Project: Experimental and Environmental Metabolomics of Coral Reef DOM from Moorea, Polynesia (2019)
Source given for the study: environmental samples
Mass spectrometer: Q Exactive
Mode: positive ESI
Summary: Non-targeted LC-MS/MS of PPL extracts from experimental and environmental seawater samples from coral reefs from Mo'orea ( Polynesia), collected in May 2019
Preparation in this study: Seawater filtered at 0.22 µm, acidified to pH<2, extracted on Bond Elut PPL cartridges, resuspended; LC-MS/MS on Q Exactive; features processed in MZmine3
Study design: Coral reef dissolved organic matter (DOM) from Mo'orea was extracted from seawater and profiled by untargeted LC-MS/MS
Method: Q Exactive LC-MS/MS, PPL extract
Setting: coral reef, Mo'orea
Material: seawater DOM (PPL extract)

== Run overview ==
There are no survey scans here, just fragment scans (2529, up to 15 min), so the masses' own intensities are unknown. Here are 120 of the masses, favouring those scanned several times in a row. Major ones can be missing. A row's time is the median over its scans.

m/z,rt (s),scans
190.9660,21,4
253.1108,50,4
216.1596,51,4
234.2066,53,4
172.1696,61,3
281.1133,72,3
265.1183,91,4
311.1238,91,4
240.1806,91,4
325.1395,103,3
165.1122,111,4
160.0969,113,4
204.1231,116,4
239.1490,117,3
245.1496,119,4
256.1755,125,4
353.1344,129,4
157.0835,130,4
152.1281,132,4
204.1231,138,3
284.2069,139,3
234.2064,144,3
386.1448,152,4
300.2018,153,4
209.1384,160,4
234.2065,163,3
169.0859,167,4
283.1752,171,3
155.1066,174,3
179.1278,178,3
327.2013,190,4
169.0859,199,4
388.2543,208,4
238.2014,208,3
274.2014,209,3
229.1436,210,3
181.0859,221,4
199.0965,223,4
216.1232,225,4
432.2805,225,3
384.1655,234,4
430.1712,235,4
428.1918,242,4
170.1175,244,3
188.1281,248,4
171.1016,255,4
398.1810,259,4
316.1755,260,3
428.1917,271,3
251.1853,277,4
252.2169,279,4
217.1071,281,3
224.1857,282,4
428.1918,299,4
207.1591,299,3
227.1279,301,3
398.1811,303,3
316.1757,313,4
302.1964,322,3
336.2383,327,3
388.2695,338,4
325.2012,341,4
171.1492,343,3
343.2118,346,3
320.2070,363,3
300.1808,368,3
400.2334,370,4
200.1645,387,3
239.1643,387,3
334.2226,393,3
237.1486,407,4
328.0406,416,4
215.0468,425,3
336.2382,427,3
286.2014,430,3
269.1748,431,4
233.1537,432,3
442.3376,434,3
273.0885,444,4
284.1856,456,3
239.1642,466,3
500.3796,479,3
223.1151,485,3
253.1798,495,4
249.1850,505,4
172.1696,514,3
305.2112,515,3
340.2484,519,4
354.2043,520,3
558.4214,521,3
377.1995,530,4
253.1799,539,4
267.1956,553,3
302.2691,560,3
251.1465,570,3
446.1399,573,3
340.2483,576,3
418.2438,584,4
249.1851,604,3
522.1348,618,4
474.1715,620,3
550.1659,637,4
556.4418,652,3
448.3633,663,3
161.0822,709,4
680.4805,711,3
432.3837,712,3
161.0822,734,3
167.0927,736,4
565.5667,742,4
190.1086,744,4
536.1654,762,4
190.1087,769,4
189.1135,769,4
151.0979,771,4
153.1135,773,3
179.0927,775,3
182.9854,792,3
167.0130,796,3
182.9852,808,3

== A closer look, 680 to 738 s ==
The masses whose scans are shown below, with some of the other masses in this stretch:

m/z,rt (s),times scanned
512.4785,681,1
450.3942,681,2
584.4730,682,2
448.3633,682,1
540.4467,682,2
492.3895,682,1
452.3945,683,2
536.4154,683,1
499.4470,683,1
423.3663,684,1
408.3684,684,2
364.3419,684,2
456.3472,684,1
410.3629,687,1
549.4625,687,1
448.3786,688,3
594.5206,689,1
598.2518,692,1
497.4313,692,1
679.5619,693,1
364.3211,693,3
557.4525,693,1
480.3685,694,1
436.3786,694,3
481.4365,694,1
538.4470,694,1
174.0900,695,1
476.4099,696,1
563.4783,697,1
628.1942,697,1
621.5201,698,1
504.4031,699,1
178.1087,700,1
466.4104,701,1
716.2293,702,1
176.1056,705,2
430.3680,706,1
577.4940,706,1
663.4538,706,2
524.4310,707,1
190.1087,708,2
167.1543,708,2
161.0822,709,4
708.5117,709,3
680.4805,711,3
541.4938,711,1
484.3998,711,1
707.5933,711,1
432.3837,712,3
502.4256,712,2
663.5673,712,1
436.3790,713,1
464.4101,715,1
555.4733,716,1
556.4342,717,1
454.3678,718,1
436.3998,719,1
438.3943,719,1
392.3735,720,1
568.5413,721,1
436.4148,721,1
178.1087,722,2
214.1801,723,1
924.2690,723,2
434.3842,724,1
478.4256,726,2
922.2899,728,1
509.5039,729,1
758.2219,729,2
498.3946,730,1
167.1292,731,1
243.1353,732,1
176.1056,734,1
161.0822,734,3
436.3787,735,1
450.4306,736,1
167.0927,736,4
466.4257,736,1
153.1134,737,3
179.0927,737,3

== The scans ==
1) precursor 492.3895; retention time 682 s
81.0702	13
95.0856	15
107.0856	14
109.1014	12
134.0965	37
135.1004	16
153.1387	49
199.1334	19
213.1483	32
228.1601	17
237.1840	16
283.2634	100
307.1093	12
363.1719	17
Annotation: Fragments with one fitting formula: 153.1387 C9H17N2+, 134.0965 C9H12N+, 109.1014 C8H13+, 107.0856 C8H11+, 95.0856 C7H11+, 81.0702 C6H9+.

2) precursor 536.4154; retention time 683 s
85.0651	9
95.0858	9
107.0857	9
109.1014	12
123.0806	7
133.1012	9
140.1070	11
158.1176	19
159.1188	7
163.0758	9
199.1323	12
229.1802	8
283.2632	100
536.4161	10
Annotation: Tentative composition C28H58NO8+. Another ion of the same compound would help confirm this.
Peak assignments:
536.4161: C28H58NO8+ precursor
283.2632: C18H35O2+
229.1802: C13H25O3+
199.1323: C11H19O3+
163.0758: C10H11O2+
158.1176: C8H16NO2+
140.1070: C8H14NO+
133.1012: C10H13+
123.0806: C8H11O+
109.1014: C8H13+
107.0857: C8H11+
95.0858: C7H11+
85.0651: C5H9O+

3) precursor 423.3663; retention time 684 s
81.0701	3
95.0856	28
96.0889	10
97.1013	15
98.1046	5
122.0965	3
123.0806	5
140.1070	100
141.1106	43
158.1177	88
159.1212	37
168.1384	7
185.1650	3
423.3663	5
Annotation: Ion C26H48NO3+, likely [M+H]+ of C26H47NO3; structure open. What was isolated is the M+1 isotope of that ion.

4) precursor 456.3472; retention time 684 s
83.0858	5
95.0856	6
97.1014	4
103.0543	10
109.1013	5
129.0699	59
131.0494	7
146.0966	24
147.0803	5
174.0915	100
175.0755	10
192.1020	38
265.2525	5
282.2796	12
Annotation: Composition C29H46NO3+; not identified further.
Peak assignments:
282.2796: C18H36NO+
265.2525: C18H33O+
192.1020: C11H14NO2+
175.0755: C11H11O2+
174.0915: C11H12NO+
147.0803: C10H11O+
146.0966: C10H12N+
131.0494: C9H7O+
129.0699: C10H9+
109.1013: C8H13+
103.0543: C8H7+
97.1014: C7H13+
95.0856: C7H11+
83.0858: C6H11+

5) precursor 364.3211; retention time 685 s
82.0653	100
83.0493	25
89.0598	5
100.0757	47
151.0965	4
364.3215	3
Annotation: Composition C23H42NO2+; not identified further.
Peak assignments:
364.3215: C23H42NO2+ precursor
100.0757: C5H10NO+
83.0493: C5H7O+
82.0653: C5H8N+

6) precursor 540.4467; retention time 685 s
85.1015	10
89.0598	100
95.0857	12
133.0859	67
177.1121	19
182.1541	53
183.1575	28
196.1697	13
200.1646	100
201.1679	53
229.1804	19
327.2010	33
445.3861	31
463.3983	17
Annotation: Composition C28H62NO8+; not identified further. Class: Organooxygen compounds.
Peak assignments:
463.3983: C26H55O6+
327.2010: C14H31O8+
229.1804: C13H25O3+
200.1646: C11H22NO2+
196.1697: C12H22NO+
182.1541: C11H20NO+
95.0857: C7H11+
85.1015: C6H13+

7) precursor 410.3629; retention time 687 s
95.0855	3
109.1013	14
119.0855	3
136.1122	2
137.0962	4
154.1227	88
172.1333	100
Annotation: Ion C25H48NO3+, likely [M+H]+ of C25H47NO3; structure open.
Peak assignments:
172.1333: C9H18NO2+
154.1227: C9H16NO+
109.1013: C8H13+
Structure candidates for C25H47NO3 [M+H]+, most likely first:
CCCCCCCCCCCCCCCC(=O)NCC1(CC(=O)O)CCCCC1 (in silico), p=0.15
2-(hexadecanoylamino)-6-methyl-5-methylideneheptanoic acid, C=C(CCC(NC(=O)CCCCCCCCCCCCCCC)C(=O)O)C(C)C, p=0.05
none of these, p=0.80

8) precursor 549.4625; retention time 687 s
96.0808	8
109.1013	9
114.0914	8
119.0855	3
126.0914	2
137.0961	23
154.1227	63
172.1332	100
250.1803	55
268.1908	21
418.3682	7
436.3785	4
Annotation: Tentative composition C33H61N2O4+. Another ion of the same compound would help confirm this.
Peak assignments:
418.3682: C27H48NO2+
268.1908: C15H26NO3+
250.1803: C15H24NO2+
172.1332: C9H18NO2+
154.1227: C9H16NO+
137.0961: C9H13O+
114.0914: C6H12NO+
109.1013: C8H13+
96.0808: C6H10N+

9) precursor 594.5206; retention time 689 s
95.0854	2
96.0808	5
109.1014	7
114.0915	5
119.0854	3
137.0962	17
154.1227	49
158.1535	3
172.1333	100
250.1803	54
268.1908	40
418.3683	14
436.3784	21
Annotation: Tentative formulas, best first: C35H68N3O4+ 0.30. Fragments with one fitting formula: 172.1333 C9H18NO2+, 154.1227 C9H16NO+, 137.0962 C9H13O+, 114.0915 C6H12NO+, 109.1014 C8H13+, 96.0808 C6H10N+.

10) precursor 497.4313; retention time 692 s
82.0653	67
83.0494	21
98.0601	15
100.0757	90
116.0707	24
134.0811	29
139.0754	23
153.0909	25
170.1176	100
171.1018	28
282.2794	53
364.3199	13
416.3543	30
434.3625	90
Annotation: Tentative formulas, best first: C29H57N2O4+ 0.76. If C29H57N2O4+: fragments: 434.3625 C27H48NO3+, 282.2794 C18H36NO+, 171.1018 C9H15O3+, 170.1176 C9H16NO2+, 153.0909 C9H13O2+, 139.0754 C8H11O2+, 134.0811 C5H12NO3+, 116.0707 C5H10NO2+, 100.0757 C5H10NO+, 98.0601 C5H8NO+, 83.0494 C5H7O+, 82.0653 C5H8N+.

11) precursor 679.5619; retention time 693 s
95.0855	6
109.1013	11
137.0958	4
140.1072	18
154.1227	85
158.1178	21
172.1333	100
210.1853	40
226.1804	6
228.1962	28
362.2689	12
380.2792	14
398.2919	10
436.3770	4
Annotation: Tentative composition C40H75N2O6+. Another ion of the same compound would help confirm this.
Peak assignments:
380.2792: C22H38NO4+
362.2689: C22H36NO3+
228.1962: C13H26NO2+
226.1804: C13H24NO2+
210.1853: C13H24NO+
172.1333: C9H18NO2+
158.1178: C8H16NO2+
154.1227: C9H16NO+
140.1072: C8H14NO+
109.1013: C8H13+
95.0855: C7H11+

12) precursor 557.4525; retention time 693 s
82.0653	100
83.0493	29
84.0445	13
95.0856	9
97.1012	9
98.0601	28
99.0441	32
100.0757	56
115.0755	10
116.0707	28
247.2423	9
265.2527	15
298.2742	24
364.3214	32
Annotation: Tentative composition C31H61N2O6+.
Peak assignments:
364.3214: C23H42NO2+
298.2742: C18H36NO2+
265.2527: C18H33O+
247.2423: C18H31+
116.0707: C5H10NO2+
115.0755: C6H11O2+
100.0757: C5H10NO+
99.0441: C5H7O2+
98.0601: C5H8NO+
97.1012: C7H13+
95.0856: C7H11+
84.0445: C4H6NO+
83.0493: C5H7O+
82.0653: C5H8N+

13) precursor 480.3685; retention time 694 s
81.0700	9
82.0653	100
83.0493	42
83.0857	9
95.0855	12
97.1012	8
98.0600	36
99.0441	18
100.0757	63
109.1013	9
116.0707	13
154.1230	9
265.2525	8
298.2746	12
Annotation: Tentative composition C28H50NO5+. Another ion of the same compound would help confirm this.
Peak assignments:
298.2746: C18H36NO2+
265.2525: C18H33O+
154.1230: C9H16NO+
116.0707: C5H10NO2+
109.1013: C8H13+
100.0757: C5H10NO+
99.0441: C5H7O2+
98.0600: C5H8NO+
97.1012: C7H13+
95.0855: C7H11+
83.0857: C6H11+
83.0493: C5H7O+
82.0653: C5H8N+
81.0700: C6H9+

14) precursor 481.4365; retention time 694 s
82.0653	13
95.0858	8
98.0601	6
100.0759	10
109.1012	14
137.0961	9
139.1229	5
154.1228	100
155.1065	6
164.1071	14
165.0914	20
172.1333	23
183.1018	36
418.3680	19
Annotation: Tentative composition C29H57N2O3+.
Peak assignments:
418.3680: C27H48NO2+
183.1018: C10H15O3+
172.1333: C9H18NO2+
165.0914: C10H13O2+
164.1071: C10H14NO+
155.1065: C9H15O2+
154.1228: C9H16NO+
139.1229: C8H15N2+
137.0961: C9H13O+
109.1012: C8H13+
100.0759: C5H10NO+
98.0601: C5H8NO+
95.0858: C7H11+
82.0653: C5H8N+

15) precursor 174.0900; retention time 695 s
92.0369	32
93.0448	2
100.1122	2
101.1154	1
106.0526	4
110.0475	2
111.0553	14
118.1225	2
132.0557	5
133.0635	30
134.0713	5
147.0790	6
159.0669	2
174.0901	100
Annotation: Precursor loses HCN to 147.0790. Fragments with one fitting formula: 159.0669 C8H7N4+, 134.0713 C7H8N3+, 132.0557 C7H6N3+, 100.1122 C6H14N+.

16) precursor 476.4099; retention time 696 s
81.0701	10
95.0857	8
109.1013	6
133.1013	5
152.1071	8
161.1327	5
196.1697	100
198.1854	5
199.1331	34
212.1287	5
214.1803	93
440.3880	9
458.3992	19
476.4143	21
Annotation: Probably Cer 30:4;O2, C30H53NO3, as [M+H]+.
Peak assignments:
476.4143: C30H54NO3+ precursor
458.3992: C30H52NO2+
440.3880: C30H50NO+
214.1803: C12H24NO2+
212.1287: C11H18NO3+
199.1331: C11H19O3+
198.1854: C12H24NO+
196.1697: C12H22NO+
161.1327: C12H17+
152.1071: C9H14NO+
133.1013: C10H13+
109.1013: C8H13+
95.0857: C7H11+
81.0701: C6H9+

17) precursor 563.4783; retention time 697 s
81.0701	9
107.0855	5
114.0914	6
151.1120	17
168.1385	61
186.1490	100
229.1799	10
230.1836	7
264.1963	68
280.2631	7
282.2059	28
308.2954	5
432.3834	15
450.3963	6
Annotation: Tentative composition C34H63N2O4+.
Peak assignments:
432.3834: C28H50NO2+
308.2954: C20H38NO+
282.2059: C16H28NO3+
280.2631: C18H34NO+
264.1963: C16H26NO2+
229.1799: C13H25O3+
186.1490: C10H20NO2+
168.1385: C10H18NO+
151.1120: C10H15O+
114.0914: C6H12NO+
107.0855: C8H11+
81.0701: C6H9+

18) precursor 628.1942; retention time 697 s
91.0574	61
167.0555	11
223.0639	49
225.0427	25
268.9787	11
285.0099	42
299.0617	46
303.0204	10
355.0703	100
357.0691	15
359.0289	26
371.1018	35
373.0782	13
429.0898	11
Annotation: Likely siloxane background ion.

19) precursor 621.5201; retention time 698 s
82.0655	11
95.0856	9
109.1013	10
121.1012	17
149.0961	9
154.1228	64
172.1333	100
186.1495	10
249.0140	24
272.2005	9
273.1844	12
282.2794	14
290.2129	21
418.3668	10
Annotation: Tentative formulas, best first: C37H69N2O5+ 0.53. If C37H69N2O5+: assigned ions: 282.2794 C18H36NO+, 273.1844 C18H25O2+, 272.2005 C18H26NO+, 186.1495 C10H20NO2+, 172.1333 C9H18NO2+, 154.1228 C9H16NO+, 149.0961 C10H13O+, 109.1013 C8H13+, 95.0856 C7H11+, 82.0655 C5H8N+.

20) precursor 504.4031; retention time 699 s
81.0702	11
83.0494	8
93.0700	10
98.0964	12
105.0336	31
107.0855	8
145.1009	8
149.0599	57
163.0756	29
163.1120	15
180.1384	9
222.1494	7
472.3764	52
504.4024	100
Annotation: Tentative composition C31H54NO4+. A better scan would help confirm this.
Peak assignments:
504.4024: C31H54NO4+ precursor
222.1494: C13H20NO2+
180.1384: C11H18NO+
163.1120: C11H15O+
163.0756: C10H11O2+
149.0599: C9H9O2+
145.1009: C11H13+
107.0855: C8H11+
105.0336: C7H5O+
93.0700: C7H9+
83.0494: C5H7O+
81.0702: C6H9+

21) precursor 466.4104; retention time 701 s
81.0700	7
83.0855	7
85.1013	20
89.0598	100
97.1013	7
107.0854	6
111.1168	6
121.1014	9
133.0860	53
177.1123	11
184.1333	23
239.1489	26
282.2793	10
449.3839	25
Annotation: Composition C25H56NO6+; not identified further.
Peak assignments:
449.3839: C25H53O6+
239.1489: C10H23O6+
184.1333: C10H18NO2+
111.1168: C8H15+
107.0854: C8H11+
97.1013: C7H13+
85.1013: C6H13+
83.0855: C6H11+
81.0700: C6H9+

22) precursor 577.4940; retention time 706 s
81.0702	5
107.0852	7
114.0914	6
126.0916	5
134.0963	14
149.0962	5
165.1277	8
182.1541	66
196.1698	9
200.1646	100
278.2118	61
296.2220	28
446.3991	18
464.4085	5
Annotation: Tentative formulas, best first: C35H65N2O4+ 0.75. If C35H65N2O4+: fragments: 446.3991 C29H52NO2+, 296.2220 C17H30NO3+, 278.2118 C17H28NO2+, 200.1646 C11H22NO2+, 196.1698 C12H22NO+, 182.1541 C11H20NO+, 165.1277 C11H17O+, 149.0962 C10H13O+, 134.0963 C9H12N+, 126.0916 C7H12NO+, 114.0914 C6H12NO+, 107.0852 C8H11+, 81.0702 C6H9+.

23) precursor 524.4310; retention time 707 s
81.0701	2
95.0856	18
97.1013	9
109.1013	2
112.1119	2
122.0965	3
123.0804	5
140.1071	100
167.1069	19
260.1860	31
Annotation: Composition C31H58NO5+; not identified further.
Peak assignments:
260.1860: C13H26NO4+
167.1069: C10H15O2+
140.1071: C8H14NO+
123.0804: C8H11O+
97.1013: C7H13+
95.0856: C7H11+

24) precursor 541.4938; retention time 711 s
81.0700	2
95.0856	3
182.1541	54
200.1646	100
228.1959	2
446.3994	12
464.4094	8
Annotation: Tentative composition C32H65N2O4+.
Peak assignments:
464.4094: C29H54NO3+
446.3994: C29H52NO2+
200.1646: C11H22NO2+
182.1541: C11H20NO+

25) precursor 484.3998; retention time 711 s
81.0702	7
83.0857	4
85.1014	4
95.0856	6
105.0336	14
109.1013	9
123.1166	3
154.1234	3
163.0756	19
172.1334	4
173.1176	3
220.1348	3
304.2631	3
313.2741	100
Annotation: Tentative composition C28H54NO5+.
Peak assignments:
313.2741: C19H37O3+
172.1334: C9H18NO2+
163.0756: C10H11O2+
109.1013: C8H13+
105.0336: C7H5O+
95.0856: C7H11+
83.0857: C6H11+
81.0702: C6H9+

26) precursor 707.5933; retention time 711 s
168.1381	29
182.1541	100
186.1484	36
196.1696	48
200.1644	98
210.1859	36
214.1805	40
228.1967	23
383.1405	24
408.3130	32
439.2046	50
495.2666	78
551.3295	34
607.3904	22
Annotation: Fragments with one fitting formula: 168.1381 C10H18NO+.

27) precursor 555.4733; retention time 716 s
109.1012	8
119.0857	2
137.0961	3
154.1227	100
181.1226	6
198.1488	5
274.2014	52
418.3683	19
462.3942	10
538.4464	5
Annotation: Composition C32H63N2O5+; not identified further.
Peak assignments:
538.4464: C32H60NO5+
462.3942: C29H52NO3+
274.2014: C14H28NO4+
198.1488: C11H20NO2+
181.1226: C11H17O2+
154.1227: C9H16NO+
109.1012: C8H13+

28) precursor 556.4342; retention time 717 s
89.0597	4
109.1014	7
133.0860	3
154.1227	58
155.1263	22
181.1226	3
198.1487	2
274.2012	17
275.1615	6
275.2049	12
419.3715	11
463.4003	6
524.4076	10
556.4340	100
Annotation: Composition C33H59NNaO4+; not identified further. Another ion of the same compound would help confirm this.
Peak assignments:
556.4340: C33H59NNaO4+ precursor
524.4076: C32H55NNaO3+
275.1615: C15H24NaO3+
274.2012: C14H28NO4+
181.1226: C11H17O2+
154.1227: C9H16NO+
109.1014: C8H13+

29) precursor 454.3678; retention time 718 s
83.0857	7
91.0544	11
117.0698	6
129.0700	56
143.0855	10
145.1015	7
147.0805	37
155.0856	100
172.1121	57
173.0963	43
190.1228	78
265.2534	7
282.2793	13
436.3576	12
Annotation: Tentative composition C30H48NO2+.
Peak assignments:
436.3576: C30H46NO+
282.2793: C18H36NO+
265.2534: C18H33O+
190.1228: C12H16NO+
173.0963: C12H13O+
172.1121: C12H14N+
155.0856: C12H11+
147.0805: C10H11O+
145.1015: C11H13+
143.0855: C11H11+
129.0700: C10H9+
117.0698: C9H9+
91.0544: C7H7+
83.0857: C6H11+

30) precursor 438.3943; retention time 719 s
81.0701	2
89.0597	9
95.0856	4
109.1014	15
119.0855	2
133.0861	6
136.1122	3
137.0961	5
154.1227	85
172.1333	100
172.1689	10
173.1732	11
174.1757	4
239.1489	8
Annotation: Ion C27H52NO3+, likely [M+H]+ of C27H51NO3; structure open.
Peak assignments:
172.1689: C10H22NO+
172.1333: C9H18NO2+
154.1227: C9H16NO+
137.0961: C9H13O+
109.1014: C8H13+
95.0856: C7H11+
Structure candidates for C27H51NO3 [M+H]+, most likely first:
CCCCCCCCCCCCCCCCCC(=O)NCC1(CC(=O)O)CCCCC1 (in silico), p=0.21
none of these, p=0.79

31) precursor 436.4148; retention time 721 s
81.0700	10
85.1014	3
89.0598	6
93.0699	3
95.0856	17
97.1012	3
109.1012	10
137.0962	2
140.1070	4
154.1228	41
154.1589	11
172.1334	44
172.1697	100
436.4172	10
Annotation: Composition C28H54NO2+; not identified further.
Peak assignments:
436.4172: C28H54NO2+ precursor
172.1697: C10H22NO+
172.1334: C9H18NO2+
154.1589: C10H20N+
154.1228: C9H16NO+
109.1012: C8H13+
95.0856: C7H11+
81.0700: C6H9+

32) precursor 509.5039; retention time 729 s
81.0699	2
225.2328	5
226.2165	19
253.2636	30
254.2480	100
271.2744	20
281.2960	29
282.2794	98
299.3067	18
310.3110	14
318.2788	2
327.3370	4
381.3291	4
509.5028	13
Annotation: Ion C32H65N2O2+, likely [M+H]+ of C32H64N2O2; structure open.
Peak assignments:
509.5028: C32H65N2O2+ precursor
310.3110: C20H40NO+
299.3067: C18H39N2O+
282.2794: C18H36NO+
281.2960: C18H37N2+
271.2744: C16H35N2O+
254.2480: C16H32NO+
253.2636: C16H33N2+
226.2165: C14H28NO+
225.2328: C14H29N2+
Structure candidates for C32H64N2O2 [M+H]+, most likely first:
N-[2-(tetradecanoylamino)ethyl]hexadecanamide, CCCCCCCCCCCCCCCC(=O)NCCNC(=O)CCCCCCCCCCCCC, p=0.50
none of these, p=0.50

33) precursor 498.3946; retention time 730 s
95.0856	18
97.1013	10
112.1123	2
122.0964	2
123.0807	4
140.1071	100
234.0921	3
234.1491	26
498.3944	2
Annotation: Composition C32H52NO3+; not identified further.
Peak assignments:
498.3944: C32H52NO3+ precursor
234.1491: C14H20NO2+
140.1071: C8H14NO+
123.0807: C8H11O+
97.1013: C7H13+
95.0856: C7H11+

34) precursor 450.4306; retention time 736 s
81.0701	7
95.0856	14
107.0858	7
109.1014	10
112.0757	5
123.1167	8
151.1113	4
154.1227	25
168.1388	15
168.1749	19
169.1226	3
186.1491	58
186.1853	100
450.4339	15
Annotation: Composition C29H56NO2+; not identified further.
Peak assignments:
450.4339: C29H56NO2+ precursor
186.1853: C11H24NO+
186.1491: C10H20NO2+
168.1749: C11H22N+
168.1388: C10H18NO+
154.1227: C9H16NO+
123.1167: C9H15+
112.0757: C6H10NO+
109.1014: C8H13+
107.0858: C8H11+
95.0856: C7H11+
81.0701: C6H9+

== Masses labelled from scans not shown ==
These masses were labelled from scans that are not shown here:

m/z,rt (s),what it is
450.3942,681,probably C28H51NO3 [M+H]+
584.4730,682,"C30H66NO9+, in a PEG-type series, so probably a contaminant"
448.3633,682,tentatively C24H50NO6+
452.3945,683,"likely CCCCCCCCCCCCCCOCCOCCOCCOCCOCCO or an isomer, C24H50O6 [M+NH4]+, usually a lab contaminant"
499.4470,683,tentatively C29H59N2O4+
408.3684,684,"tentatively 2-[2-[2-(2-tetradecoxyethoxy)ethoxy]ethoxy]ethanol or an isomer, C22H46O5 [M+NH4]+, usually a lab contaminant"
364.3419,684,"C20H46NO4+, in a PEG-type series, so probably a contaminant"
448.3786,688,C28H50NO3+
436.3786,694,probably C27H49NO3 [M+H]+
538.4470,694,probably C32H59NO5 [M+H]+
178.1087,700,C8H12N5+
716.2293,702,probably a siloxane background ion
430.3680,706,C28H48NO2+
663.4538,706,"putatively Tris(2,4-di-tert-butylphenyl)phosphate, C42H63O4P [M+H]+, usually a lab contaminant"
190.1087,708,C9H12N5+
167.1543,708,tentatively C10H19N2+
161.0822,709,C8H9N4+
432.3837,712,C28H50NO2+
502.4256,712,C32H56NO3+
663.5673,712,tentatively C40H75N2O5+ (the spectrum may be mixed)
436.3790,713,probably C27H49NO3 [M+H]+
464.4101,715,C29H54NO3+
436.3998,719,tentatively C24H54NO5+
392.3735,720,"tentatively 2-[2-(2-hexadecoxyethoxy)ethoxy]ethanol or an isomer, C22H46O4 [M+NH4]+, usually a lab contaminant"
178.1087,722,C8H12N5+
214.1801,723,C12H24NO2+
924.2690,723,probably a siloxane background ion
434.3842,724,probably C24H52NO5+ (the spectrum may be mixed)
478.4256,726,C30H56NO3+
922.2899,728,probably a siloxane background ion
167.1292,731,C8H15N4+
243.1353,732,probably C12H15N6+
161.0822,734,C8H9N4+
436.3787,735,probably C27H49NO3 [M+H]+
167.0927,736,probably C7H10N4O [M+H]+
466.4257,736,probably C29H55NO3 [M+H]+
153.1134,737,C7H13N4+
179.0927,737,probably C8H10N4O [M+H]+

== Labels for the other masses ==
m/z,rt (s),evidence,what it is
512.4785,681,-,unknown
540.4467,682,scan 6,"C28H62NO8+, in a PEG-type series, so probably a contaminant"
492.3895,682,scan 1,unknown
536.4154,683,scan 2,tentatively C28H58NO8+
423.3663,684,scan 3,perhaps an isotope peak of C26H48NO3+
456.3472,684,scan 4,C29H46NO3+
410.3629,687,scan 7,probably C25H47NO3 [M+H]+
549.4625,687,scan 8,tentatively C33H61N2O4+
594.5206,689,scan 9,unknown
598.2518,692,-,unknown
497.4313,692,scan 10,unknown
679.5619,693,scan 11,tentatively C40H75N2O6+
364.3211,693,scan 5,C23H42NO2+
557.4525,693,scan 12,tentatively C31H61N2O6+
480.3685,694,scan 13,tentatively C28H50NO5+
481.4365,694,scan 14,tentatively C29H57N2O3+
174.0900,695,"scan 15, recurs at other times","unknown (perhaps background, or a peak's tail)"
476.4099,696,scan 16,"likely Cer 30:4;O2, C30H53NO3 [M+H]+"
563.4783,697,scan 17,tentatively C34H63N2O4+
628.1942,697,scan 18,probably a siloxane background ion
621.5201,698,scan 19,unknown
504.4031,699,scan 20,tentatively C31H54NO4+
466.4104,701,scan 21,C25H56NO6+
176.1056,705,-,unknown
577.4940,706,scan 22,unknown
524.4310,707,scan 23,C31H58NO5+
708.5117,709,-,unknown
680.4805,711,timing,"probably [M+NH4]+ of the molecule that gives 663.4538 (putatively Tris(2,4-di-tert-butylphenyl)phosphate), usually a lab contaminant"
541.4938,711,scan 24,tentatively C32H65N2O4+
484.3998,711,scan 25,tentatively C28H54NO5+
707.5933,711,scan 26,unknown
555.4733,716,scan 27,C32H63N2O5+
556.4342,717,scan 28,probably C33H59NNaO4+
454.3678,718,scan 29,tentatively C30H48NO2+
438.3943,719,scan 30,probably C27H51NO3 [M+H]+
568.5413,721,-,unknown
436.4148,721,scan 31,C28H54NO2+
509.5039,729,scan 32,probably C32H64N2O2 [M+H]+
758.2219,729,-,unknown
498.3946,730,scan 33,C32H52NO3+
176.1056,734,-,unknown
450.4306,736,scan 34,C29H56NO2+

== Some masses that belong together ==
- At 706 s, 2 masses probably come from one molecule, putatively Tris(2,4-di-tert-butylphenyl)phosphate (C42H63O4P), usually a lab contaminant: 663.4538 [M+H]+ and 680.4805 [M+NH4]+.